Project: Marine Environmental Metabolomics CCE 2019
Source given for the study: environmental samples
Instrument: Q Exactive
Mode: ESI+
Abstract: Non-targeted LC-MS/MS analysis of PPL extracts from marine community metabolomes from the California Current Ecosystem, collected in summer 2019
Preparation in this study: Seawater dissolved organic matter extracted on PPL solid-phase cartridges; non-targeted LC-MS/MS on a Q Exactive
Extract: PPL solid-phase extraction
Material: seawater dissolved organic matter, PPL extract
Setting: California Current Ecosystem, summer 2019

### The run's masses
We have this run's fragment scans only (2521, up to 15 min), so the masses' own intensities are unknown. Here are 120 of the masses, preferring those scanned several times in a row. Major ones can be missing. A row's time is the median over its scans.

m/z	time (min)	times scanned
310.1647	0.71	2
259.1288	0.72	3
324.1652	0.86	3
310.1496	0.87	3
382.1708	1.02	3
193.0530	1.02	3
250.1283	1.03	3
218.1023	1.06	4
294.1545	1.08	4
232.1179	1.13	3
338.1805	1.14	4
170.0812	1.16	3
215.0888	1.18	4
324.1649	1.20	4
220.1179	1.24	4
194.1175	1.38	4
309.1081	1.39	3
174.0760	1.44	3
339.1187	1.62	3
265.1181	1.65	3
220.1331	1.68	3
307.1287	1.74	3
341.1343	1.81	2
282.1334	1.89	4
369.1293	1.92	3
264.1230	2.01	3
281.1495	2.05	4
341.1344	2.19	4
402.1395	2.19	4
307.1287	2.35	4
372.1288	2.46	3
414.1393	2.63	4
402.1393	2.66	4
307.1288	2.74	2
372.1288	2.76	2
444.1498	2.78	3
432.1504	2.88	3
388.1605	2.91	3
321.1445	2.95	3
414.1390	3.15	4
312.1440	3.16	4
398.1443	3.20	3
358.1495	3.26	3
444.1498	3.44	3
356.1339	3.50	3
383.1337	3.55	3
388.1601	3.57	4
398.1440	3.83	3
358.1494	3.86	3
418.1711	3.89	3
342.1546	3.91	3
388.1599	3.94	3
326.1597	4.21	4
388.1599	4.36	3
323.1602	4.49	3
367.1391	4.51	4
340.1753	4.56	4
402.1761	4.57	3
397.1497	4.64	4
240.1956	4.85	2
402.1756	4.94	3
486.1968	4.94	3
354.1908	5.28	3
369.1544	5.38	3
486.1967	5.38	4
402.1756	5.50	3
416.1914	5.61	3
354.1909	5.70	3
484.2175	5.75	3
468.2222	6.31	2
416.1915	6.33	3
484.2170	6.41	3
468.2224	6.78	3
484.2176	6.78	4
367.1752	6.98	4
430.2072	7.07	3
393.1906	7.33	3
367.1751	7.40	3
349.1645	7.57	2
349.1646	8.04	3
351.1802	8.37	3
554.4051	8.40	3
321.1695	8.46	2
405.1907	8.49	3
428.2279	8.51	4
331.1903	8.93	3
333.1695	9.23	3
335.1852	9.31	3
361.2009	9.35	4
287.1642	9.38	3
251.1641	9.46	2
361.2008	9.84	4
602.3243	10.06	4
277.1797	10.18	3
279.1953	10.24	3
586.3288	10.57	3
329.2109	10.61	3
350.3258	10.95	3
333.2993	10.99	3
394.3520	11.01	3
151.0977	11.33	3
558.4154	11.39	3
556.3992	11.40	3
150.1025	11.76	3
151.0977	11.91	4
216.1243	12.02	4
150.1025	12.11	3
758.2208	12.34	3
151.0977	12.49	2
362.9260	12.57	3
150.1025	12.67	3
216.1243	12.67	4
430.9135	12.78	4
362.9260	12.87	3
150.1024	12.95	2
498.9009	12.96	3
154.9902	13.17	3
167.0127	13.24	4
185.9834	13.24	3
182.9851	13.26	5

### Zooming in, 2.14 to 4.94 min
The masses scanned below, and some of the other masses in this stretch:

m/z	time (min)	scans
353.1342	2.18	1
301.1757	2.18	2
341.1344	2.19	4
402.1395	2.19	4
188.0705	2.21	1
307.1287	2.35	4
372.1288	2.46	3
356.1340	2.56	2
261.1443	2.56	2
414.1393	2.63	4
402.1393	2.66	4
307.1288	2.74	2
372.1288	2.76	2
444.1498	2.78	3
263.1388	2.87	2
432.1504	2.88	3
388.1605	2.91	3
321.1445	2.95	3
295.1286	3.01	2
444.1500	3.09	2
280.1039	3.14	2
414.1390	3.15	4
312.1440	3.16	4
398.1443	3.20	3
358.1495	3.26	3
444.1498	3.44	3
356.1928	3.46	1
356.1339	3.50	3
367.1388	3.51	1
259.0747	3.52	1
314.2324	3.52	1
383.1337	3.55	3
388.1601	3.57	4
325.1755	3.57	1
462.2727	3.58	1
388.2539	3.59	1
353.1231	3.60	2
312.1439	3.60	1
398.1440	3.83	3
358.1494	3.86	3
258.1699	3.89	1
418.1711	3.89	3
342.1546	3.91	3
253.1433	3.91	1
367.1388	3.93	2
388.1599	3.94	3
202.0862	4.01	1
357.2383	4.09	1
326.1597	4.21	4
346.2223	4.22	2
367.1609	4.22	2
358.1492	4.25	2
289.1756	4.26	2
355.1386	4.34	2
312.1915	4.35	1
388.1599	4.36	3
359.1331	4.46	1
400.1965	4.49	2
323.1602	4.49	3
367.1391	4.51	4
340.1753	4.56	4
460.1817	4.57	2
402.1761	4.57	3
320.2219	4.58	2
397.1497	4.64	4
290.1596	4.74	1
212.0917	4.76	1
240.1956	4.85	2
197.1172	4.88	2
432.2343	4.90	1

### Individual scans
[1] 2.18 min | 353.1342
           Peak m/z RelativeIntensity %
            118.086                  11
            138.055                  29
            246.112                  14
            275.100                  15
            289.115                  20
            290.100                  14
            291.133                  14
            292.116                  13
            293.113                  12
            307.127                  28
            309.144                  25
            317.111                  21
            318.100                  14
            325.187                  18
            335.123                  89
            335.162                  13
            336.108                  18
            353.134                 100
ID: Ion formula C16H21N2O7+; adduct and structure open. Confidence 0.99.
Fragment ions:
m/z 353.134 C16H21N2O7+ (precursor)
m/z 336.108 C16H18NO7+ (loss of NH3)
m/z 335.123 C16H19N2O6+ (loss of H2O)
m/z 293.113 C14H17N2O5+ (loss of C2H4O2)
m/z 289.115 C12H19NO7+•
m/z 275.100 C11H17NO7+•
m/z 138.055 C7H8NO2+
m/z 118.086 C5H12NO2+

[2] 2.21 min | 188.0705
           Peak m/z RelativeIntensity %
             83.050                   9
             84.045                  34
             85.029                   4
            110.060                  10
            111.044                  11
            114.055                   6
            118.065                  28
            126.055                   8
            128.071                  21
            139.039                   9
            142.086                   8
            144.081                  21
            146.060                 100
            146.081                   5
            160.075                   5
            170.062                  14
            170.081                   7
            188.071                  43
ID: Ion formula C11H10NO2+; adduct and structure open. Confidence 1.00.
Fragment ions:
m/z 188.071 C11H10NO2+ (precursor)
m/z 160.075 C10H10NO+ (loss of CO)
m/z 146.060 C9H8NO+ (loss of C2H2O)
m/z 144.081 C10H10N+ (loss of CO2)
m/z 118.065 C8H8N+ (loss of C3H2O2)
m/z 111.044 C6H7O2+ (loss of C5H3N)
m/z 85.029 C4H5O2+
m/z 84.045 C4H6NO+
m/z 83.050 C5H7O+

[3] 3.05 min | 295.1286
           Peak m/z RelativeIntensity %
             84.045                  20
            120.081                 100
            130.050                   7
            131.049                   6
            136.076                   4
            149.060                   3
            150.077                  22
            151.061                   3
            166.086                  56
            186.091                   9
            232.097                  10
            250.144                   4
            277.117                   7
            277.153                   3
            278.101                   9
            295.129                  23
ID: C14H18N2O5, [M+H]+: Glutamylphenylalanine or an isomer (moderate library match). NC(CCC(=O)NC(Cc1ccccc1)C(=O)O)C(=O)O. (Carboxylic acids and derivatives).
Fragment ions:
m/z 295.129 C14H19N2O5+ (precursor)
m/z 232.097 C13H14NO3+ (loss of CH5NO2)
m/z 186.091 C12H12NO+
m/z 166.086 C9H12NO2+
m/z 149.060 C9H9O2+
m/z 131.049 C9H7O+
m/z 130.050 C5H8NO3+
m/z 120.081 C8H10N+
m/z 84.045 C4H6NO+

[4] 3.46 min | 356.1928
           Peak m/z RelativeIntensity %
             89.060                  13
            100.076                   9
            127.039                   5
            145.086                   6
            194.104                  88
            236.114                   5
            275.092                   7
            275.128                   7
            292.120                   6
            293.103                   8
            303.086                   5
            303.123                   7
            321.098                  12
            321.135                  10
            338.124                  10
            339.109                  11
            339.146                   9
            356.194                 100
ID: Fragments with one fitting formula: 127.039 C6H7O3+, 100.076 C5H10NO+, 89.060 C4H9O2+. No formula scored well. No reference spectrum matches.

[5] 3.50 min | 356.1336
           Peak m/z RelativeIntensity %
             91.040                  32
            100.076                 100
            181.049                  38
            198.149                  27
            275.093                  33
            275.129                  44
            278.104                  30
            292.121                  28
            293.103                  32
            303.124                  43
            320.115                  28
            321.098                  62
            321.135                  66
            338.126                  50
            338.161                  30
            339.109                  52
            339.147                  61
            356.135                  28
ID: Ion formula probably C16H22NO8+. Confidence 0.67.
Fragment ions:
m/z 356.135 C16H22NO8+ (precursor)
m/z 339.109 C16H19O8+ (loss of NH3)
m/z 321.098 C16H17O7+ (loss of H2O + NH3)
m/z 293.103 C15H17O6+ (loss of CH5NO2)
m/z 275.093 C15H15O5+
m/z 181.049 C9H9O4+
m/z 100.076 C5H10NO+
m/z 91.040 C3H7O3+

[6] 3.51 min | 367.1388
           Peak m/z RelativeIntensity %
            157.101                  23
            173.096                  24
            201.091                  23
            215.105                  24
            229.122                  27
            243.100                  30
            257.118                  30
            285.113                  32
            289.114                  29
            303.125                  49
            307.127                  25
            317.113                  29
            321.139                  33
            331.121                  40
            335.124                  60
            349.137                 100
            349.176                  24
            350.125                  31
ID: No formula scored well. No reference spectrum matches.

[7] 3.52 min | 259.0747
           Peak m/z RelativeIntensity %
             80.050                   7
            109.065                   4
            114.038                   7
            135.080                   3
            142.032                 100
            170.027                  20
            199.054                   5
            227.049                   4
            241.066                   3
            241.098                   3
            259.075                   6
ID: Likely formula C10H14N2O4S ([M+H]+, ion C10H15N2O4S+). Confidence 0.97. Class: Carboxylic acids and derivatives.
Fragment ions:
m/z 259.075 C10H15N2O4S+ (precursor)
m/z 227.049 C9H11N2O3S+ (loss of CH4O)
m/z 199.054 C8H11N2O2S+ (loss of C2H4O2)
m/z 170.027 C7H8NO2S+ (loss of C3H7NO2)
m/z 142.032 C6H8NOS+
m/z 114.038 C5H8NS+
m/z 80.050 C5H6N+

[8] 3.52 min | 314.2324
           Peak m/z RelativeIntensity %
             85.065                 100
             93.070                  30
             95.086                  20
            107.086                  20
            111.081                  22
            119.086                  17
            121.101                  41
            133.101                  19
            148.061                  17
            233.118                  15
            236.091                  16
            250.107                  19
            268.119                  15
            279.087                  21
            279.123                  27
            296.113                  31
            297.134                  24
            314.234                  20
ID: Likely formula C17H28O4 ([M+NH4]+, ion C17H32NO4+). Confidence 0.84.
Fragment ions:
m/z 314.234 C17H32NO4+ (precursor)
m/z 121.101 C9H13+
m/z 119.086 C9H11+
m/z 111.081 C7H11O+
m/z 107.086 C8H11+
m/z 95.086 C7H11+
m/z 93.070 C7H9+
m/z 85.065 C5H9O+

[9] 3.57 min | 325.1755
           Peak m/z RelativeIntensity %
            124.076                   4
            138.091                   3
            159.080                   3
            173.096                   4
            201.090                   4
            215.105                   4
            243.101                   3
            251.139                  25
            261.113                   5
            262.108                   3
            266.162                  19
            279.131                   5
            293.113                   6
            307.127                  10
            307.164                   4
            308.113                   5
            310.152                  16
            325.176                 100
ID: Ion formula probably C16H25N2O5+. Confidence 0.69.
Fragment ions:
m/z 325.176 C16H25N2O5+ (precursor)
m/z 310.152 C15H22N2O5+•
m/z 266.162 C14H22N2O3+•
m/z 262.108 C14H16NO4+
m/z 261.113 C15H17O4+
m/z 251.139 C13H19N2O3+ (loss of C3H6O2)
m/z 243.101 C15H15O3+
m/z 201.090 C13H13O2+
m/z 159.080 C11H11O+
m/z 138.091 C8H12NO+
m/z 124.076 C7H10NO+

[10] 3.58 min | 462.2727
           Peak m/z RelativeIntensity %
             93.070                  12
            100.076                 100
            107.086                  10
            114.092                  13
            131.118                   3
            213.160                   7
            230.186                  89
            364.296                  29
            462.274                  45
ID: Precursor loses H3PO4 to 364.296. Fragments with one fitting formula: 114.092 C6H12NO+, 107.086 C8H11+, 100.076 C5H10NO+, 93.070 C7H9+. No formula scored well. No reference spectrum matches.

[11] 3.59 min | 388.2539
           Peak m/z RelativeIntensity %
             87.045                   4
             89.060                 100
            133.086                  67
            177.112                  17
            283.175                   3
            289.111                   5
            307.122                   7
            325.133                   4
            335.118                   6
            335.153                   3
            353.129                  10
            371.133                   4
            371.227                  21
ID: [M+NH4]+ of C16H34O9, probably Octaethylene glycol, OCCOCCOCCOCCOCCOCCOCCOCCO. Confidence 0.88. Class: Organooxygen compounds.
Structure candidates for C16H34O9 [M+NH4]+, most likely first:
Octaethylene glycol, OCCOCCOCCOCCOCCOCCOCCOCCO (88%)
none of these (12%)
Fragment ions:
m/z 371.227 C16H35O9+ (loss of NH3)
m/z 177.112 C8H17O4+
m/z 89.060 C4H9O2+
m/z 87.045 C4H7O2+

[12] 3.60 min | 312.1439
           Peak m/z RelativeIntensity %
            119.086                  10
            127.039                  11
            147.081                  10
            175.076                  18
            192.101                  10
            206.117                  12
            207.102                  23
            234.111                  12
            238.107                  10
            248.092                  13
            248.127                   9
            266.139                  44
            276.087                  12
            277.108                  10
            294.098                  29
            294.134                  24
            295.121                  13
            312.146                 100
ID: Likely formula C15H21NO6 ([M+H]+, ion C15H22NO6+). Confidence 0.88.
Structure candidates for C15H21NO6 [M+H]+, most likely first:
Domoic acid, CC(=CC=CC(C)C(=O)O)C1CNC(C(=O)O)C1CC(=O)O (21%)
none of these (79%)
Fragment ions:
m/z 312.146 C15H22NO6+ (precursor)
m/z 294.134 C15H20NO5+ (loss of H2O)
m/z 277.108 C15H17O5+ (loss of H2O + NH3)
m/z 266.139 C14H20NO4+ (loss of CH2O2)
m/z 248.092 C13H14NO4+
m/z 207.102 C12H15O3+
m/z 206.117 C12H16NO2+
m/z 192.101 C11H14NO2+
m/z 175.076 C11H11O2+
m/z 147.081 C10H11O+
m/z 127.039 C6H7O3+
m/z 119.086 C9H11+

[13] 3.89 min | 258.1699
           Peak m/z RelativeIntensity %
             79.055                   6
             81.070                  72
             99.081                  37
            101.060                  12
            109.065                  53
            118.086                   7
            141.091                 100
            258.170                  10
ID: Ion formula C13H24NO4+; adduct and structure open. Confidence 0.99.
Fragment ions:
m/z 258.170 C13H24NO4+ (precursor)
m/z 141.091 C8H13O2+
m/z 118.086 C5H12NO2+
m/z 109.065 C7H9O+
m/z 101.060 C5H9O2+
m/z 99.081 C6H11O+
m/z 81.070 C6H9+
m/z 79.055 C6H7+

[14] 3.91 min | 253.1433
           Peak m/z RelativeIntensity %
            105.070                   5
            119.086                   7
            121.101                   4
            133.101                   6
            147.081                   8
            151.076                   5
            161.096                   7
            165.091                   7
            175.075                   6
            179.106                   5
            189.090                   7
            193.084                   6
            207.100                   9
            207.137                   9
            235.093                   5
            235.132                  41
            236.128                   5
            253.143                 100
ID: Ion formula C14H21O4+; adduct and structure open.

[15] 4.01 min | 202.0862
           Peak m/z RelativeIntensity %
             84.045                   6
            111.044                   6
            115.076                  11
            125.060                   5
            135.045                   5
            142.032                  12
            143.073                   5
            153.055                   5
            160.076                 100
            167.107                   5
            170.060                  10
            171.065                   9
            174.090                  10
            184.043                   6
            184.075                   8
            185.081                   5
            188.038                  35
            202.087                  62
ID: Ion formula probably C12H12NO2+. Confidence 0.84.
Fragment ions:
m/z 202.087 C12H12NO2+ (precursor)
m/z 170.060 C11H8NO+ (loss of CH4O)
m/z 160.076 C10H10NO+ (loss of C2H2O)
m/z 135.045 C8H7O2+ (loss of C4H5N)
m/z 125.060 C7H9O2+ (loss of C5H3N)
m/z 111.044 C6H7O2+ (loss of C6H5N)
m/z 84.045 C4H6NO+

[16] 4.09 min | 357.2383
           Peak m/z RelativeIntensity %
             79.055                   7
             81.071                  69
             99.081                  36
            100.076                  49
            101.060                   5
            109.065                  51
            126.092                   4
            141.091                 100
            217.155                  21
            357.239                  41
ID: Ion formula C18H33N2O5+; adduct and structure open. Confidence 0.93.
Fragment ions:
m/z 357.239 C18H33N2O5+ (precursor)
m/z 217.155 C10H21N2O3+
m/z 141.091 C8H13O2+
m/z 126.092 C7H12NO+
m/z 109.065 C7H9O+
m/z 101.060 C5H9O2+
m/z 100.076 C5H10NO+
m/z 99.081 C6H11O+
m/z 81.071 C6H9+
m/z 79.055 C6H7+

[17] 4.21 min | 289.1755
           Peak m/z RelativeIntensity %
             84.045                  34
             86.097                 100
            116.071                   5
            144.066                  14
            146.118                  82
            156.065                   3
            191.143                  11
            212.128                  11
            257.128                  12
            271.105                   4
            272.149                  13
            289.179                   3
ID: Likely formula C13H24N2O5 ([M+H]+, ion C13H25N2O5+). Confidence 0.97. Class: Carboxylic acids and derivatives.
Structure candidates for C13H24N2O5 [M+H]+, most likely first:
COC(=O)C(N)CCC(=O)NC(CC(C)C)C(=O)OC (in silico) (13%)
none of these (87%)
Fragment ions:
m/z 289.179 C13H25N2O5+ (precursor)
m/z 272.149 C13H22NO5+ (loss of NH3)
m/z 212.128 C11H18NO3+ (loss of C2H7NO2)
m/z 146.118 C7H16NO2+
m/z 144.066 C6H10NO3+
m/z 116.071 C5H10NO2+
m/z 86.097 C5H12N+
m/z 84.045 C4H6NO+

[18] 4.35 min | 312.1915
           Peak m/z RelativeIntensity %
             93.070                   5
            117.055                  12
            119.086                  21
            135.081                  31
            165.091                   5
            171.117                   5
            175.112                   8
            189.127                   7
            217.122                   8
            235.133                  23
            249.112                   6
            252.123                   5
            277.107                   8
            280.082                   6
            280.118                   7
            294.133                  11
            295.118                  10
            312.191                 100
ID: Ion formula probably C15H26N3O4+. This spectrum alone may not be enough to confirm it. Confidence 0.62.
Structure candidates for C15H25N3O4 [M+H]+, most likely first:
Val-pro-pro, CC(C)C(N)C(=O)N1CCCC1C(=O)N1CCCC1C(=O)O (10%)
Pro-Val-Pro, CC(C)C(NC(=O)C1CCCN1)C(=O)N1CCCC1C(=O)O (7%)
none of these (83%)
Fragment ions:
m/z 312.191 C15H26N3O4+ (precursor)
m/z 252.123 C13H18NO4+ (loss of C2H8N2)
m/z 235.133 C14H19O3+ (loss of CH7N3O)
m/z 217.122 C14H17O2+
m/z 189.127 C13H17O+
m/z 175.112 C12H15O+
m/z 171.117 C13H15+
m/z 165.091 C10H13O2+
m/z 135.081 C9H11O+
m/z 119.086 C9H11+
m/z 117.055 C5H9O3+
m/z 93.070 C7H9+

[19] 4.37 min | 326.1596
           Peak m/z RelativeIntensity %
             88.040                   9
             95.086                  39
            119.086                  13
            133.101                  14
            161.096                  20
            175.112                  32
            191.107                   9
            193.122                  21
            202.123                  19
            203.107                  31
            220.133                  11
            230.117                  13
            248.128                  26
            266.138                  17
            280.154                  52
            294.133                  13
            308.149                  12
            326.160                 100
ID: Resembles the [M+H]+ spectrum of 3-Pyrrolidineacetic acid, 2-carboxy-4-[(1Z,3E,5R)-5-carboxy-1-methyl-1,3-hexadien-1-yl]-, (2S,3S,4S)- (CC(=CC=CC(C)C(=O)O)C1CNC(C(=O)O)C1CC(=O)O, m/z 312.1442); the precursor differs by +CH2. (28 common, 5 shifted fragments) Likely C16H23NO6, observed as [M+H]+. Reads as one more CH2 (methylated form or homolog). The link is tentative.
Fragment ions:
m/z 326.160 C16H24NO6+ (precursor)
m/z 308.149 C16H22NO5+ (loss of H2O)
m/z 294.133 C15H20NO5+ (loss of CH4O)
m/z 280.154 C15H22NO4+ (loss of CH2O2)
m/z 266.138 C14H20NO4+ (loss of C2H4O2)
m/z 248.128 C14H18NO3+ (loss of C2H6O3)
m/z 230.117 C14H16NO2+
m/z 220.133 C13H18NO2+
m/z 203.107 C13H15O2+
m/z 202.123 C13H16NO+
m/z 193.122 C12H17O2+
m/z 191.107 C12H15O2+
m/z 175.112 C12H15O+
m/z 161.096 C11H13O+
m/z 119.086 C9H11+
m/z 95.086 C7H11+
m/z 88.040 C3H6NO2+

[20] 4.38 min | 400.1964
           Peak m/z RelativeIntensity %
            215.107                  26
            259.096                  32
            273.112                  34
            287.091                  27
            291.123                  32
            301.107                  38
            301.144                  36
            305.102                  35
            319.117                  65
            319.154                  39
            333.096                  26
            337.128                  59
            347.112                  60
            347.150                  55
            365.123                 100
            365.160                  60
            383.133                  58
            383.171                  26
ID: Likely formula C19H26O8 ([M+NH4]+, ion C19H30NO8+). Confidence 0.96.
Fragment ions:
m/z 383.171 C19H27O8+ (loss of NH3)
m/z 365.160 C19H25O7+ (loss of H2O + NH3)
m/z 347.150 C19H23O6+ (loss of 2 H2O + NH3)
m/z 337.128 C17H21O7+
m/z 319.154 C18H23O5+
m/z 319.117 C17H19O6+
m/z 305.102 C16H17O6+
m/z 301.144 C18H21O4+
m/z 301.107 C17H17O5+
m/z 291.123 C16H19O5+
m/z 287.091 C16H15O5+
m/z 273.112 C16H17O4+
m/z 215.107 C14H15O2+

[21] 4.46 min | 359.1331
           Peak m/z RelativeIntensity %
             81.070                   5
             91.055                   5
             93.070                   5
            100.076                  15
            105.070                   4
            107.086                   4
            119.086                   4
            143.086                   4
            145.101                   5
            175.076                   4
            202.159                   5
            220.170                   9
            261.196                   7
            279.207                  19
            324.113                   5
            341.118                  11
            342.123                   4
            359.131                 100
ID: Fragments with one fitting formula: 143.086 C11H11+, 119.086 C9H11+, 107.086 C8H11+, 105.070 C8H9+, 100.076 C5H10NO+, 93.070 C7H9+, 91.055 C7H7+, 81.070 C6H9+. Possible markers: 91.055 (benzyl or tropylium). No formula scored well. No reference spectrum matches.

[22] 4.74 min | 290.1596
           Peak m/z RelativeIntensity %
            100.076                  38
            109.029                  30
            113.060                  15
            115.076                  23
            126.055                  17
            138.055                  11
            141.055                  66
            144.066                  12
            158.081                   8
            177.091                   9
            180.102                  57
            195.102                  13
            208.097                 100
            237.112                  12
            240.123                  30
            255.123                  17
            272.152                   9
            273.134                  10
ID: Likely formula C13H23NO6 ([M+H]+, ion C13H24NO6+). Confidence 0.90.
Fragment ions:
m/z 273.134 C13H21O6+ (loss of NH3)
m/z 255.123 C13H19O5+ (loss of H2O + NH3)
m/z 240.123 C12H18NO4+
m/z 237.112 C13H17O4+ (loss of 2 H2O + NH3)
m/z 208.097 C11H14NO3+
m/z 195.102 C11H15O3+
m/z 180.102 C10H14NO2+
m/z 177.091 C11H13O2+
m/z 158.081 C7H12NO3+
m/z 144.066 C6H10NO3+
m/z 141.055 C7H9O3+
m/z 138.055 C7H8NO2+
m/z 126.055 C6H8NO2+
m/z 115.076 C6H11O2+
m/z 113.060 C6H9O2+
m/z 109.029 C6H5O2+
m/z 100.076 C5H10NO+

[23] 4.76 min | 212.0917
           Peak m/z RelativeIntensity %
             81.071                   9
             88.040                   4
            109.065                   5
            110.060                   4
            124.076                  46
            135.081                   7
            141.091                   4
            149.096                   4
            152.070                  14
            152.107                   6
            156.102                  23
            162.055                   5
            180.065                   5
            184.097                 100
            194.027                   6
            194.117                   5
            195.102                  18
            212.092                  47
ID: Ion formula C10H14NO4+; adduct and structure open. Confidence 0.99.
Fragment ions:
m/z 212.092 C10H14NO4+ (precursor)
m/z 184.097 C9H14NO3+ (loss of CO)
m/z 180.065 C9H10NO3+ (loss of CH4O)
m/z 162.055 C9H8NO2+
m/z 156.102 C8H14NO2+ (loss of C2O2)
m/z 152.070 C8H10NO2+ (loss of C2H4O2)
m/z 135.081 C9H11O+ (loss of CH3NO3)
m/z 124.076 C7H10NO+ (loss of C3H4O3)
m/z 109.065 C7H9O+
m/z 81.071 C6H9+

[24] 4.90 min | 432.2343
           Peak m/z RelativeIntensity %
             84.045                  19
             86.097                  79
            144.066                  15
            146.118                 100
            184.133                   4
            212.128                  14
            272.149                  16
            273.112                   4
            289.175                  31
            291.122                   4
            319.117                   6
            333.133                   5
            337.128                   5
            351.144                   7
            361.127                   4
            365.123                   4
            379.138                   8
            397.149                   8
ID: Fragments with one fitting formula: 146.118 C7H16NO2+, 144.066 C6H10NO3+, 86.097 C5H12N+, 84.045 C4H6NO+. Possible markers: 86.097 (leucine or isoleucine immonium), 84.045 (glutamate or glutamine fragment). Ranked ion formulas (unconfirmed): C19H34N3O8+ 0.23. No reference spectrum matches.

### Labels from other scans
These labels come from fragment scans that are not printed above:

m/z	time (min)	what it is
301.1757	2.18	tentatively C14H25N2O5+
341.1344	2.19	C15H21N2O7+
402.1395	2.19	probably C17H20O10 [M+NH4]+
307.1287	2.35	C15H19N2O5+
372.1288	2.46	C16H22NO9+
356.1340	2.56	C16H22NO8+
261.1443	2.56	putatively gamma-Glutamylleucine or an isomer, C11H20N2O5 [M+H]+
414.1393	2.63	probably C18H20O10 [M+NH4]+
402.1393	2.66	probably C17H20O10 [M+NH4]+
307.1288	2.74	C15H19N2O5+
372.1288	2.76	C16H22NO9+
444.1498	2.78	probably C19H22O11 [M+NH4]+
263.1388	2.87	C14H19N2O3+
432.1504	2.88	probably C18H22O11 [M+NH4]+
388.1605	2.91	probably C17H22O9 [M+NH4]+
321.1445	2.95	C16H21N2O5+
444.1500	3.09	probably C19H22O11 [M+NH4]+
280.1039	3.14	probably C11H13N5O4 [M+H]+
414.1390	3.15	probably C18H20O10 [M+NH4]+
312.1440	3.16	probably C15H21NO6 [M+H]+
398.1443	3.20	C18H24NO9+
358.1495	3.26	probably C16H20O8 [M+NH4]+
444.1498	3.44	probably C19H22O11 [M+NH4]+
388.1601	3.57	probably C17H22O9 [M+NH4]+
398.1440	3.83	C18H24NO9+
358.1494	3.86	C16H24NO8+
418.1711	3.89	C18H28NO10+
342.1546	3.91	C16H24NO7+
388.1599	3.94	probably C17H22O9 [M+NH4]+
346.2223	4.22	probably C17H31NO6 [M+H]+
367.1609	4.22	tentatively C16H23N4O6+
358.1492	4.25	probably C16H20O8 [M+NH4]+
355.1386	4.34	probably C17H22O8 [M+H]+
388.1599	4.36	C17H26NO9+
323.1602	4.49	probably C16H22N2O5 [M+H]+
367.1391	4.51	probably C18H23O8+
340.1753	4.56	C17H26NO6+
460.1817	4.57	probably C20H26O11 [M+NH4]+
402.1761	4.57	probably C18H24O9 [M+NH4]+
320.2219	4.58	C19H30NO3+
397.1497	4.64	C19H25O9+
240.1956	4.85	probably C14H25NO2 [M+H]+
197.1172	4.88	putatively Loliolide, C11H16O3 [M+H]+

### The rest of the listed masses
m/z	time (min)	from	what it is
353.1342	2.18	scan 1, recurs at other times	C16H21N2O7+ (perhaps background, or a peak's tail)
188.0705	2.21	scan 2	C11H10NO2+
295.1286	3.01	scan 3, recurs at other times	tentatively Glutamylphenylalanine or an isomer, C14H18N2O5 [M+H]+ (perhaps background, or a peak's tail)
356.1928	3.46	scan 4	unknown
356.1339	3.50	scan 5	tentatively C16H22NO8+
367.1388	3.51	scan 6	unknown
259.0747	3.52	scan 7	probably C10H14N2O4S [M+H]+
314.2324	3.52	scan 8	probably C17H28O4 [M+NH4]+
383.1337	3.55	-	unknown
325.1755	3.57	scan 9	tentatively C16H25N2O5+
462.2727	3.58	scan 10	unknown
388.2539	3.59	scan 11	likely Octaethylene glycol, C16H34O9 [M+NH4]+, usually a lab contaminant
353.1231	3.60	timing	probably [M+H-H2O]+ of the molecule that gives 388.1601 (C17H22O9)
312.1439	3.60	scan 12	probably C15H21NO6 [M+H]+
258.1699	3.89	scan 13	C13H24NO4+
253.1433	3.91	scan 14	probably C14H21O4+
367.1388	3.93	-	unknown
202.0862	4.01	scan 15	tentatively C12H12NO2+
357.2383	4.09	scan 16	C18H33N2O5+
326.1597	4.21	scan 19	probably C16H23NO6 [M+H]+
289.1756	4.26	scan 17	probably C13H24N2O5 [M+H]+
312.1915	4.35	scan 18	tentatively C15H26N3O4+
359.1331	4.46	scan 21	unknown
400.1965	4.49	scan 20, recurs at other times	probably C19H26O8 [M+NH4]+ (perhaps background, or a peak's tail)
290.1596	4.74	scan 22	probably C13H23NO6 [M+H]+
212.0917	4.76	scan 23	C10H14NO4+
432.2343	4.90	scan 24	unknown

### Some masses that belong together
- At 3.57 min, 2 masses probably come from one molecule, C17H22O9: 388.1601 [M+NH4]+ and 353.1231 [M+H-H2O]+.